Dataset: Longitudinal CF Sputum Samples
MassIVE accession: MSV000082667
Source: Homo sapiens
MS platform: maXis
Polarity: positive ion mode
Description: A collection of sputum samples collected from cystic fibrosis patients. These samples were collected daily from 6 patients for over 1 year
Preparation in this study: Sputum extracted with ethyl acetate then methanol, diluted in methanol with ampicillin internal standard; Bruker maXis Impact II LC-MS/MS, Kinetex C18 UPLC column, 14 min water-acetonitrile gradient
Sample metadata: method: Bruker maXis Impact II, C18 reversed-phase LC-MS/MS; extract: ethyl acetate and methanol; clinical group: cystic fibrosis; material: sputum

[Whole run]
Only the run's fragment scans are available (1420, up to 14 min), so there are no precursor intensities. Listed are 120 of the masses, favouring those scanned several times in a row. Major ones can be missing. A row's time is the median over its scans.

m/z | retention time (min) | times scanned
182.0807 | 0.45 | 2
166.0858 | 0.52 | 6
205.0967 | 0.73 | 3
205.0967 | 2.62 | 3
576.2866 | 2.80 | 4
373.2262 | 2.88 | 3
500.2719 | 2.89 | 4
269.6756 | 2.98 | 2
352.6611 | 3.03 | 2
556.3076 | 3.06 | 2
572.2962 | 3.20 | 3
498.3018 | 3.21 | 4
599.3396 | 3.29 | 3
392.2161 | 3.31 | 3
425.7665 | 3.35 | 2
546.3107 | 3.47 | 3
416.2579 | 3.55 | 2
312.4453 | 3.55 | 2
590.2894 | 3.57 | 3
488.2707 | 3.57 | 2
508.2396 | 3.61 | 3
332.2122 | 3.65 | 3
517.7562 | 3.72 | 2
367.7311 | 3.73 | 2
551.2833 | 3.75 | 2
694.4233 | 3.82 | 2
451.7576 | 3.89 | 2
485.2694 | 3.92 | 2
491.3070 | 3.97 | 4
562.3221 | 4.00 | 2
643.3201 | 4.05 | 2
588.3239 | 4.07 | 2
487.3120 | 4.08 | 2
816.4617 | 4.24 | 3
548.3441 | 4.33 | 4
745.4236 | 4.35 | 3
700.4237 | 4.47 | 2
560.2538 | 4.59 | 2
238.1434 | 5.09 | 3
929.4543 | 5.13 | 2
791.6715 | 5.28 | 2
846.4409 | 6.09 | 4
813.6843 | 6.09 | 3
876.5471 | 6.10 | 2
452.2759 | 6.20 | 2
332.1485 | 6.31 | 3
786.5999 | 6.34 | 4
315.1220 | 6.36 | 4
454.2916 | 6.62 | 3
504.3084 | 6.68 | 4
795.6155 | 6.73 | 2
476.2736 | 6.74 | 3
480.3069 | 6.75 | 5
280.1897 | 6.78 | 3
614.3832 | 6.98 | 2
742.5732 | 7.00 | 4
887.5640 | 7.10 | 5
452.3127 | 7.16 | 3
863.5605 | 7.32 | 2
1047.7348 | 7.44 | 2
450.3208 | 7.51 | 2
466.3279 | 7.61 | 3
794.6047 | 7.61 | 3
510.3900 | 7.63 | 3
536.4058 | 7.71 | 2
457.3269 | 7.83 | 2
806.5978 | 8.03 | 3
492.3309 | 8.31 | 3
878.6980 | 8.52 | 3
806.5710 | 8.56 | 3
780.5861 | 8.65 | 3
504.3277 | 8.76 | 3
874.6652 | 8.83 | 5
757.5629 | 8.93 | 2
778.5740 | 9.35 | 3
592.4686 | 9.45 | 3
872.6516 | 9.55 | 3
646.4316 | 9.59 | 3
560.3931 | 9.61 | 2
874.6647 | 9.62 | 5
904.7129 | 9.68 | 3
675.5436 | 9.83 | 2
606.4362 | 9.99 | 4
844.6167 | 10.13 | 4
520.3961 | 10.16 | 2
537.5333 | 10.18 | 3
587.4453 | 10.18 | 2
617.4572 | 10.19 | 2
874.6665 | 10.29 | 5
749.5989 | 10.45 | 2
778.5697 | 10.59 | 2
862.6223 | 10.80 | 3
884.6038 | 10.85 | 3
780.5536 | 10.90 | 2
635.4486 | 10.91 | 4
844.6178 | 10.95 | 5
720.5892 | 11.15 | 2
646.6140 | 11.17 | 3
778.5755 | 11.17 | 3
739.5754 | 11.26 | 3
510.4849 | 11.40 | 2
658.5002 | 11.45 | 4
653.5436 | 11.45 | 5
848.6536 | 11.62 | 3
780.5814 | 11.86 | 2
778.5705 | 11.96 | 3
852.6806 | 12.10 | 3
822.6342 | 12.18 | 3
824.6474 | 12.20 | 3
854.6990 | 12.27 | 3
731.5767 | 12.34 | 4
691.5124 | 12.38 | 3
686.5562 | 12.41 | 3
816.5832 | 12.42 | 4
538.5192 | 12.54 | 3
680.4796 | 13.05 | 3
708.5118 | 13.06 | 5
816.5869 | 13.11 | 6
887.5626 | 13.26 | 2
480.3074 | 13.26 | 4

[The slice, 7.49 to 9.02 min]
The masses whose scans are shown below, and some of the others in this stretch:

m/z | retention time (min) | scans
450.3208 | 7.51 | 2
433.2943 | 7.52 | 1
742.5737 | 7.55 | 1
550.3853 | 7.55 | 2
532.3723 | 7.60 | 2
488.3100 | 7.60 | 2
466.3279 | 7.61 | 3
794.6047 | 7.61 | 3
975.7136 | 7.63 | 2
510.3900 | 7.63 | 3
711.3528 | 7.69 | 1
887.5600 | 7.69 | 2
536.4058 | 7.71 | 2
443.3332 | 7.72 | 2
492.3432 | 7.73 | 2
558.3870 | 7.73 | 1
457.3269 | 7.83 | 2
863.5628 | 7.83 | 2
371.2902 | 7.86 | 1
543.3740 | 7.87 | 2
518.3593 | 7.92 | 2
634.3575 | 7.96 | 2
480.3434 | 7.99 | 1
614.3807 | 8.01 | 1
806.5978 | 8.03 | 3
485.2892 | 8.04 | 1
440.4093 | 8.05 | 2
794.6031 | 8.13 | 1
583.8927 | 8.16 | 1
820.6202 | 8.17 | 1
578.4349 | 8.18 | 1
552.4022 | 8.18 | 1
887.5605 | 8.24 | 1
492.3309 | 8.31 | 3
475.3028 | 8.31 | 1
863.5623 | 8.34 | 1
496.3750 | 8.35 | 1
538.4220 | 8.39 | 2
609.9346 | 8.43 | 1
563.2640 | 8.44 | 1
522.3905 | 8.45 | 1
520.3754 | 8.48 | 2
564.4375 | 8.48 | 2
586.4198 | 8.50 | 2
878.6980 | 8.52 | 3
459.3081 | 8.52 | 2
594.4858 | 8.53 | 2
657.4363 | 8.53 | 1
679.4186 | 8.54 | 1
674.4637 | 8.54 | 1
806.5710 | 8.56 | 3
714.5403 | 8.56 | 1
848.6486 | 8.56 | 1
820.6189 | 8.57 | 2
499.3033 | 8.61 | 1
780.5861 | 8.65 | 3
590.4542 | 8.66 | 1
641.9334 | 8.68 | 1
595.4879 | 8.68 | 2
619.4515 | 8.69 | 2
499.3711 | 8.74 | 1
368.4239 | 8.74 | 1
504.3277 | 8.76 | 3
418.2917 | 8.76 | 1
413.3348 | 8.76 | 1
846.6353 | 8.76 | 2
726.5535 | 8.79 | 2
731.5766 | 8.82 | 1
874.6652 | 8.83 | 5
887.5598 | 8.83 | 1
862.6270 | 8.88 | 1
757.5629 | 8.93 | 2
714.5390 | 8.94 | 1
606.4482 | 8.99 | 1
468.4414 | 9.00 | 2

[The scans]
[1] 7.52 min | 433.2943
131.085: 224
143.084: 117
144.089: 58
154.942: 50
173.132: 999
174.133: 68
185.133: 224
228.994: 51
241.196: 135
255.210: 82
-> Tentative composition C26H41O5+.
Structure candidates for C26H40O5 [M+H]+, most likely first: CCC(C)(CC)C(=O)OC1CC(C)C=C2C=CC(C)C(CCC3CC(O)CC(=O)O3)C21, p=0.09; CC(C)c1ccc2c(c1)CCC1C(C)(C(=O)OCCOCCOCCO)CCCC21C, p=0.08; Simvastatin 4'-Methyl Ether, CCC(C)(C)C(=O)OC1CC(C)C=C2C=CC(C)C(CCC3CC(OC)CC(=O)O3)C21, p=0.07; something else, p=0.76
Assigned peaks: 131.085 C10H11+; 143.084 C11H11+; 173.132 C13H17+; 185.133 C14H17+; 241.196 C18H25+ (C8H16O5 lost); 255.210 C19H27+ (C7H14O5 lost)

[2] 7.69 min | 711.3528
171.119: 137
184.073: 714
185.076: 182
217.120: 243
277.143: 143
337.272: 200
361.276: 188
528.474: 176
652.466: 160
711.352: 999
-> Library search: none. Tentative formulas, best first: C38H56NaO9S+ 0.12.

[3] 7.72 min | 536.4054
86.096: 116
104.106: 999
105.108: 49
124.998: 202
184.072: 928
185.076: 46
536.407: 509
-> Tentatively the lipid LPC O-20:1 (C28H58NO6P, [M+H]+).
Assigned peaks: 86.096 C5H12N+; 104.106 C5H14NO+; 124.998 C2H6O4P+; 536.407 precursor

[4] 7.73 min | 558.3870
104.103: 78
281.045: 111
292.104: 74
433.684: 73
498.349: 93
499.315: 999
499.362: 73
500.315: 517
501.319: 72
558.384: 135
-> Comes out with scan 3, and the two masses fit one molecule, C28H58NO6P, as [M+H]+ there and [M+Na]+ here. The ion is then C28H58NNaO6P+.
Assigned peaks: 499.315 C25H49NaO6P+ (C3H9N lost); 558.384 precursor

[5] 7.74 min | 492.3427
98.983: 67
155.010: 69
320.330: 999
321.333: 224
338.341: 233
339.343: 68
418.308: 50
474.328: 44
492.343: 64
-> Likely the lipid LPE O-20:2 (C25H50NO6P, [M+H]+).
Assigned peaks: 98.983 H4O4P+; 155.010 C3H8O5P+; 320.330 C22H42N+ (C3H9O6P lost); 338.341 C22H44NO+ (C3H7O5P lost); 418.308 C22H45NO4P+ (C3H6O2 lost); 474.328 C25H49NO5P+ (H2O lost); 492.343 precursor

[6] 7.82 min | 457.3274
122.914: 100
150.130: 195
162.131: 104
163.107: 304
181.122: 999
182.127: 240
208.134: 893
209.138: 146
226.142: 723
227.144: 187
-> Tentative composition C27H46NaO4+. Another ion of the same compound would help confirm this. Much of the strong signal is not assigned to this ion.

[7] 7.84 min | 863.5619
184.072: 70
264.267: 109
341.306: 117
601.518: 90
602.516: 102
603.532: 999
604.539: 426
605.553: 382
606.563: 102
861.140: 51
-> Likely the lipid PI 36:2 (C45H83O13P, [M+H]+).
Assigned peaks: 341.306 C21H41O3+; 601.518 C39H69O4+; 603.532 C39H71O4+

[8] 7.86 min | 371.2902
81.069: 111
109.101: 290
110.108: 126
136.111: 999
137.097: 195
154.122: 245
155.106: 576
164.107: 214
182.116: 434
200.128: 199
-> Tentative composition C20H39N2O4+.
Assigned peaks: 81.069 C6H9+; 109.101 C8H13+; 136.111 C9H14N+; 154.122 C9H16NO+; 155.106 C9H15O2+; 164.107 C10H14NO+; 182.116 C10H16NO2+ (C10H23NO2 lost); 200.128 C10H18NO3+ (C10H21NO lost)

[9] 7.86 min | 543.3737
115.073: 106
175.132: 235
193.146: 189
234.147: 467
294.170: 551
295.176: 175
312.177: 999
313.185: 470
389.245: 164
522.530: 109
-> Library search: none. No formula scored well.

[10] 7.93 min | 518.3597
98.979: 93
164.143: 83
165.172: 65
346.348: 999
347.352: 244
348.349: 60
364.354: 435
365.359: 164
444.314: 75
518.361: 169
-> Tentatively the lipid LPE O-22:3 (C27H52NO6P, [M+H]+). A better scan would help confirm this.
Assigned peaks: 164.143 C11H18N+; 346.348 C24H44N+ (C3H9O6P lost); 364.354 C24H46NO+ (C3H7O5P lost); 518.361 precursor

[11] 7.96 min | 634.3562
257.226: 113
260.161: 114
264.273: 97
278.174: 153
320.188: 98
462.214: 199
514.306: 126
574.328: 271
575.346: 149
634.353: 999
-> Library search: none. No formula scored well.

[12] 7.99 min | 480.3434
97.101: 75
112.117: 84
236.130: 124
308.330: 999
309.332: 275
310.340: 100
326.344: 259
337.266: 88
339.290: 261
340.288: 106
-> Tentative composition C24H51NO6P+.
Assigned peaks: 97.101 C7H13+; 308.330 C21H42N+ (C3H9O6P lost); 339.290 C21H39O3+

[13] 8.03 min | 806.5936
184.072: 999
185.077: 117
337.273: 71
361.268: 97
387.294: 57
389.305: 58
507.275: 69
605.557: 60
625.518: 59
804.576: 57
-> Tentative composition C43H85NO10P+. A better scan would help confirm this.
Assigned peaks: 337.273 C21H37O3+; 389.305 C25H41O3+; 605.557 C36H78O4P+

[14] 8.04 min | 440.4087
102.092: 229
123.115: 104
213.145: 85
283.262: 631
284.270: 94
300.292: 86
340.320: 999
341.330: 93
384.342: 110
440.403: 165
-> C27H54NO3+; most likely C27H53NO3 as [M+H]+. No structure assigned.
Structure candidates for C27H53NO3 [M+H]+, most likely first: CCCCCCCCCCCCCCCC(=O)OCCN1C(C)(C)CC(O)CC1(C)C (in silico), p=0.22; something else, p=0.78
Assigned peaks: 102.092 C5H12NO+; 123.115 C9H15+; 283.262 C18H35O2+ (C9H19NO lost); 340.320 C21H42NO2+ (C6H12O lost); 440.403 precursor

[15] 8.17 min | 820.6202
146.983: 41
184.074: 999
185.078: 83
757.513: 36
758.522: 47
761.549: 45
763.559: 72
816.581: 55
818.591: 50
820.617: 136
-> C48H87NO7P+; most likely C48H86NO7P as [M+H]+. No structure assigned. A better scan would help confirm this.
Assigned peaks: 146.983 C4H4O4P+; 761.549 C45H78O7P+ (C3H9N lost); 763.559 C45H80O7P+ (C3H7N lost); 820.617 precursor

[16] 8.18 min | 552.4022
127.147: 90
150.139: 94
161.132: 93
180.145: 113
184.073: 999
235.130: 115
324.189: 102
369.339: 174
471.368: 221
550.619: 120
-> Tentatively the lipid PC O-20:0 (C28H58NO7P, [M+H]+).
Assigned peaks: 127.147 C9H19+; 161.132 C12H17+; 235.130 C14H19O3+

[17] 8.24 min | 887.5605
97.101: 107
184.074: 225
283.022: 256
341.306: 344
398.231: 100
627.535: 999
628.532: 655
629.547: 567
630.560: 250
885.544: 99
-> Tentatively the lipid PI 38:4 (C47H83O13P, [M+H]+).
Assigned peaks: 97.101 C7H13+; 341.306 C21H41O3+; 627.535 C41H71O4+; 629.547 C41H73O4+

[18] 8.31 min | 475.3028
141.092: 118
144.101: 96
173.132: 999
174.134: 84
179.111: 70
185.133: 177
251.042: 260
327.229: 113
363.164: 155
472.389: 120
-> Tentative composition C28H43O6+. A better scan would help confirm this.
Structure candidates for C28H42O6 [M+H]+, most likely first: C=C1CC23CC1CCC2C1(C)CCC(OC(=O)CC)C(C)(COC(C)=O)C1CC3OC(=O)CC, p=0.19; something else, p=0.81
Assigned peaks: 173.132 C13H17+; 185.133 C14H17+; 327.229 C22H31O2+ (C6H12O4 lost)

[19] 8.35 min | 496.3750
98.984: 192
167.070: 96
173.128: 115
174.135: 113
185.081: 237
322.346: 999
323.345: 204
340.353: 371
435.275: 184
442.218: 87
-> Ion formula C25H55NO6P+; adduct and structure open. Likely class: Glycerophospholipids. A better scan would help confirm this.
Assigned peaks: 98.984 H4O4P+; 167.070 C9H11O3+; 322.346 C22H44N+; 340.353 C22H46NO+ (C3H9O5P lost)

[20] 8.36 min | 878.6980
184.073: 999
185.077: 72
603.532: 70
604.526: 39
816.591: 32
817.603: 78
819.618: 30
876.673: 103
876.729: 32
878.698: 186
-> C52H97NO7P+; most likely C52H96NO7P as [M+H]+. No structure assigned.
Assigned peaks: 603.532 C39H71O4+; 878.698 precursor

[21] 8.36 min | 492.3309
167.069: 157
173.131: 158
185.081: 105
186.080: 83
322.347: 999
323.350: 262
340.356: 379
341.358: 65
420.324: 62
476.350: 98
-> Tentative composition C28H46NO6+. A better scan would help confirm this.

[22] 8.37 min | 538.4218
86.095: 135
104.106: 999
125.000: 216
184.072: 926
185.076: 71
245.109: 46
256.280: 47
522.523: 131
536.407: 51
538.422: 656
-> Tentatively the lipid LPC O-20:0 (C28H60NO6P, [M+H]+).
Assigned peaks: 86.095 C5H12N+; 104.106 C5H14NO+; 125.000 C2H6O4P+; 538.422 precursor

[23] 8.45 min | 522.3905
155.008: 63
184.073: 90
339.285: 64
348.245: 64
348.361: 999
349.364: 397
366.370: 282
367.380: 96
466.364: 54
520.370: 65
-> Tentatively the lipid LPE O-22:1 (C27H56NO6P, [M+H]+).
Assigned peaks: 155.008 C3H8O5P+; 348.361 C24H46N+; 366.370 C24H48NO+ (C3H9O5P lost); 466.364 C24H53NO5P+ (C3H4O lost)

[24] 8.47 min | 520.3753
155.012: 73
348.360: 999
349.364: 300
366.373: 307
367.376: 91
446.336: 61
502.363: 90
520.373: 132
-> Likely the lipid LPE O-22:2 (C27H54NO6P, [M+H]+).
Assigned peaks: 348.360 C24H46N+ (C3H9O6P lost); 366.373 C24H48NO+ (C3H7O5P lost); 446.336 C24H49NO4P+ (C3H6O2 lost); 502.363 C27H53NO5P+ (H2O lost); 520.373 precursor

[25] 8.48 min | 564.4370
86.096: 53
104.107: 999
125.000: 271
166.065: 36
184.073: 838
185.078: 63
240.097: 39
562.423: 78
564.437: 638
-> Tentatively the lipid LPC O-22:1 (C30H62NO6P, [M+H]+).
Assigned peaks: 86.096 C5H12N+; 104.107 C5H14NO+; 125.000 C2H6O4P+; 564.437 precursor

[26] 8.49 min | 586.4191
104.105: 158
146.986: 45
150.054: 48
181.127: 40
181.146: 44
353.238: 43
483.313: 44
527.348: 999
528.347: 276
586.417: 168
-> Appears at about the same time as scan 25, and together they fit one molecule, C30H62NO6P, as [M+H]+ there and [M+Na]+ here. Likely the lipid LPC O-22:1 (C30H62NO6P, [M+Na]+).
Assigned peaks: 104.105 C5H14NO+; 150.054 C8H8NO2+; 527.348 C27H53NaO6P+ (C3H9N lost); 586.417 precursor

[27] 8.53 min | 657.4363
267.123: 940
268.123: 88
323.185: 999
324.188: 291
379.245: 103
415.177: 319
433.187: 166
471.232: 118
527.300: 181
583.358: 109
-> [M+H]+ of C39H60O8; best candidate, uncertain: CC(C)(C)c1cc(CCC(=O)OCC(CO)(CO)COC(=O)CCc2cc(C(C)(C)C)c(O)c(C(C)(C)C)c2)cc(C(C)(C)C)c1O. Likely class: Benzene and substituted derivatives.
Structure candidates for C39H60O8 [M+H]+, most likely first: CC(C)(C)c1cc(CCC(=O)OCC(CO)(CO)COC(=O)CCc2cc(C(C)(C)C)c(O)c(C(C)(C)C)c2)cc(C(C)(C)C)c1O, p=0.61; CC(C)(C)c1cc(CCC(=O)OCC(C)(COC(=O)CCc2cc(C(C)(C)C)c(O)c(C(C)(C)C)c2)C(O)O)cc(C(C)(C)C)c1O, p=0.07; something else, p=0.32
Assigned peaks: 267.123 C14H19O5+; 323.185 C18H27O5+; 379.245 C22H35O5+; 433.187 C23H29O8+; 471.232 C27H35O7+ (C12H26O lost); 527.300 C31H43O7+ (C8H18O lost); 583.358 C35H51O7+ (C4H10O lost)

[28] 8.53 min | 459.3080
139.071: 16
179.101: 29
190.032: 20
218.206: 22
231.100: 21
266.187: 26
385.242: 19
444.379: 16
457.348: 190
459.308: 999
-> Ion formula C26H44NaO5+; adduct and structure open. Another ion of the same compound would help confirm this.

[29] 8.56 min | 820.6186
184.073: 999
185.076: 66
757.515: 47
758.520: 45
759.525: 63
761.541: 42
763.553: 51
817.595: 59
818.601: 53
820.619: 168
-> Tentatively the lipid PC O-40:6 (C48H86NO7P, [M+H]+). A better scan would help confirm this.
Assigned peaks: 761.541 C45H78O7P+ (C3H9N lost); 820.619 precursor

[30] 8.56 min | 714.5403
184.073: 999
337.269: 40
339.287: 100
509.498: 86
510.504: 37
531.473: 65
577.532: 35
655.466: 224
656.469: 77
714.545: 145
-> Tentative composition C40H77NO7P+. A better scan would help confirm this.
Assigned peaks: 339.287 C21H39O3+; 531.473 C35H63O3+ (C5H14NO4P lost); 655.466 C37H68O7P+ (C3H9N lost); 714.545 precursor

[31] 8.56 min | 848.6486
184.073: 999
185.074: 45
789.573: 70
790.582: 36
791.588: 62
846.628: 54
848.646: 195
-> Tentatively the lipid PC O-42:6 (C50H90NO7P, [M+H]+). A better scan would help confirm this.
Assigned peaks: 789.573 C47H82O7P+ (C3H9N lost); 791.588 C47H84O7P+ (C3H7N lost); 848.646 precursor

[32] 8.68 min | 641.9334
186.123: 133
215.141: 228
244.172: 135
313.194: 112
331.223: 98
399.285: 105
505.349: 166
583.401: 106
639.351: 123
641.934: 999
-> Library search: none. No formula scored well.

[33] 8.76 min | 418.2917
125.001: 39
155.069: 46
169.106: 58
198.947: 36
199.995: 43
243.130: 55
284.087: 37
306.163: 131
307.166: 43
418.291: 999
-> Tentative composition C23H41NNaO4+. Another ion of the same compound would help confirm this.

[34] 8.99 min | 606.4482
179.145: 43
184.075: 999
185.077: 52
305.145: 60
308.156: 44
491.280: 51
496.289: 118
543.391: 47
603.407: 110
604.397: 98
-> C32H65NO7P+; most likely C32H64NO7P as [M+H]+. No structure assigned. Likely class: Glycerophospholipids.

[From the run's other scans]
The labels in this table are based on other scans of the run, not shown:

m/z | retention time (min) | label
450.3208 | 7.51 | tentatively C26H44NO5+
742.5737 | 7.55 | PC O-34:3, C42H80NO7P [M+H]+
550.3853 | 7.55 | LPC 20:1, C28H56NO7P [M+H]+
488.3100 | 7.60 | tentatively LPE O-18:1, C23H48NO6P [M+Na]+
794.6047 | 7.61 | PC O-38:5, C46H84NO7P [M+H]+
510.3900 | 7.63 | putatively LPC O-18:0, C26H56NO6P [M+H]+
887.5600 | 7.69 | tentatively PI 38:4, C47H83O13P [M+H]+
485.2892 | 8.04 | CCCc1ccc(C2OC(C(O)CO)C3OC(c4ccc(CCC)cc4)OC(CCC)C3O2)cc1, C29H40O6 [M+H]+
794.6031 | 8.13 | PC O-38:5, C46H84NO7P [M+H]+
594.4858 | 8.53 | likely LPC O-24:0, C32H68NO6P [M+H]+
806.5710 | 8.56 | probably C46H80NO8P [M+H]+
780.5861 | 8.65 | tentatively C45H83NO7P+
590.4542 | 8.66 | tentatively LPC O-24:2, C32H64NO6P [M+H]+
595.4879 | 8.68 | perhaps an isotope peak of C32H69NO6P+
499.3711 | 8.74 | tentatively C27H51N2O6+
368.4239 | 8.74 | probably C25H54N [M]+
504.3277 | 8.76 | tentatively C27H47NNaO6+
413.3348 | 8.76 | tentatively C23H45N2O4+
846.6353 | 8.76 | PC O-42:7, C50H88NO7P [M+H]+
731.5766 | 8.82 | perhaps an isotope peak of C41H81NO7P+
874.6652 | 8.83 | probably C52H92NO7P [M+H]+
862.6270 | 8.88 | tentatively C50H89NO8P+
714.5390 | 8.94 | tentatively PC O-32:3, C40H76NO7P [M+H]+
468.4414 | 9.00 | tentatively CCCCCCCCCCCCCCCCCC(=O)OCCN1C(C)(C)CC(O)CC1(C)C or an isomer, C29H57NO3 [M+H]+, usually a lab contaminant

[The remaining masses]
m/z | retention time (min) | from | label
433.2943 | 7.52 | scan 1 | tentatively C26H41O5+
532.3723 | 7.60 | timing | probably [M+Na]+ of the molecule that gives 510.3900 (putatively LPC O-18:0)
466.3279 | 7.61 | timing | probably [M+H]+ of the molecule that gives 488.3100 (tentatively LPE O-18:1)
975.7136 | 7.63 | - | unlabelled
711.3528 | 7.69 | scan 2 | unlabelled
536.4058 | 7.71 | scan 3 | tentatively LPC O-20:1, C28H58NO6P [M+H]+
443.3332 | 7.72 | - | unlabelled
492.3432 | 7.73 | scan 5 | likely LPE O-20:2, C25H50NO6P [M+H]+
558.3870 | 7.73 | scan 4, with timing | probably [M+Na]+ of the molecule that gives 536.4058 (tentatively LPC O-20:1)
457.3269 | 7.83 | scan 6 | tentatively C27H46NaO4+ (the spectrum may be mixed)
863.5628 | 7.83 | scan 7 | likely PI 36:2, C45H83O13P [M+H]+
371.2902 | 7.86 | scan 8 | tentatively C20H39N2O4+
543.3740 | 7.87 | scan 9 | unlabelled
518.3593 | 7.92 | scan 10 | tentatively LPE O-22:3, C27H52NO6P [M+H]+
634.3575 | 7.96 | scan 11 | unlabelled
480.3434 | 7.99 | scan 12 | tentatively C24H51NO6P+
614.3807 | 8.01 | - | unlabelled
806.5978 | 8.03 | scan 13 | tentatively C43H85NO10P+
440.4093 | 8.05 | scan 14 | probably C27H53NO3 [M+H]+
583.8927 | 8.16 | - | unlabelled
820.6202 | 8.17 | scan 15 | probably C48H86NO7P [M+H]+
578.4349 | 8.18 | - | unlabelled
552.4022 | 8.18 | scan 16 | tentatively PC O-20:0, C28H58NO7P [M+H]+
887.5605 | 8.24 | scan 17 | tentatively PI 38:4, C47H83O13P [M+H]+
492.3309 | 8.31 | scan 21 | tentatively C28H46NO6+
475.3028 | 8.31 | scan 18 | tentatively C28H43O6+
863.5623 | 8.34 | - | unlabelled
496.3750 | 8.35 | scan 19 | probably C25H55NO6P+
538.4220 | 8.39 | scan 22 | tentatively LPC O-20:0, C28H60NO6P [M+H]+
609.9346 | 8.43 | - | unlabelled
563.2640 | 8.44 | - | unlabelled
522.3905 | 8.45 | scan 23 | tentatively LPE O-22:1, C27H56NO6P [M+H]+
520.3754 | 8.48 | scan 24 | likely LPE O-22:2, C27H54NO6P [M+H]+
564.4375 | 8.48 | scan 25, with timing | probably [M+H]+ of the molecule that gives 586.4198 (likely LPC O-22:1)
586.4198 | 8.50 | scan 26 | likely LPC O-22:1, C30H62NO6P [M+Na]+
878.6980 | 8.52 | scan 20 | probably C52H96NO7P [M+H]+
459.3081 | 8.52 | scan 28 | probably C26H44NaO5+
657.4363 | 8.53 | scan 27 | tentatively CC(C)(C)c1cc(CCC(=O)OCC(CO)(CO)COC(=O)CCc2cc(C(C)(C)C)c(O)c(C(C)(C)C)c2)cc(C(C)(C)C)c1O, C39H60O8 [M+H]+, usually a lab contaminant
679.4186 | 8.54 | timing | probably [M+Na]+ of the molecule that gives 657.4363 (C39H60O8), usually a lab contaminant
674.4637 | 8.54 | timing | probably [M+NH4]+ of the molecule that gives 657.4363 (C39H60O8), usually a lab contaminant
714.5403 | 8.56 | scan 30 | tentatively C40H77NO7P+
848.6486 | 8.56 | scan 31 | tentatively PC O-42:6, C50H90NO7P [M+H]+
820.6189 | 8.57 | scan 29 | tentatively PC O-40:6, C48H86NO7P [M+H]+
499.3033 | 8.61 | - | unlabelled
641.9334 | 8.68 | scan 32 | unlabelled
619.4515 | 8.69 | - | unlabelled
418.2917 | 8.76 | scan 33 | tentatively C23H41NNaO4+
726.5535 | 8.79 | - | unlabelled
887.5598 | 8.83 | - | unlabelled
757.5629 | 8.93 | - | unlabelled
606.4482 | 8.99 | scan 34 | probably C32H64NO7P [M+H]+

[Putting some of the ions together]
- At 7.60 min, 2 masses probably come from one molecule, tentatively LPE O-18:1 (C23H48NO6P): 488.3100 [M+Na]+ and 466.3279 [M+H]+.
- At 7.63 min, 2 masses probably come from one molecule, putatively LPC O-18:0 (C26H56NO6P): 510.3900 [M+H]+ and 532.3723 [M+Na]+.
- At 7.71 min, 2 masses probably come from one molecule, tentatively LPC O-20:1 (C28H58NO6P): 536.4058 [M+H]+ and 558.3870 [M+Na]+.
- At 8.50 min, 2 masses probably come from one molecule, likely LPC O-22:1 (C30H62NO6P): 586.4198 [M+Na]+ and 564.4375 [M+H]+.
- At 8.53 min, 3 masses probably come from one molecule, tentatively CC(C)(C)c1cc(CCC(=O)OCC(CO)(CO)COC(=O)CCc2cc(C(C)(C)C)c(O)c(C(C)(C)C)c2)cc(C(C)(C)C)c1O (C39H60O8), usually a lab contaminant: 657.4363 [M+H]+, 679.4186 [M+Na]+ and 674.4637 [M+NH4]+.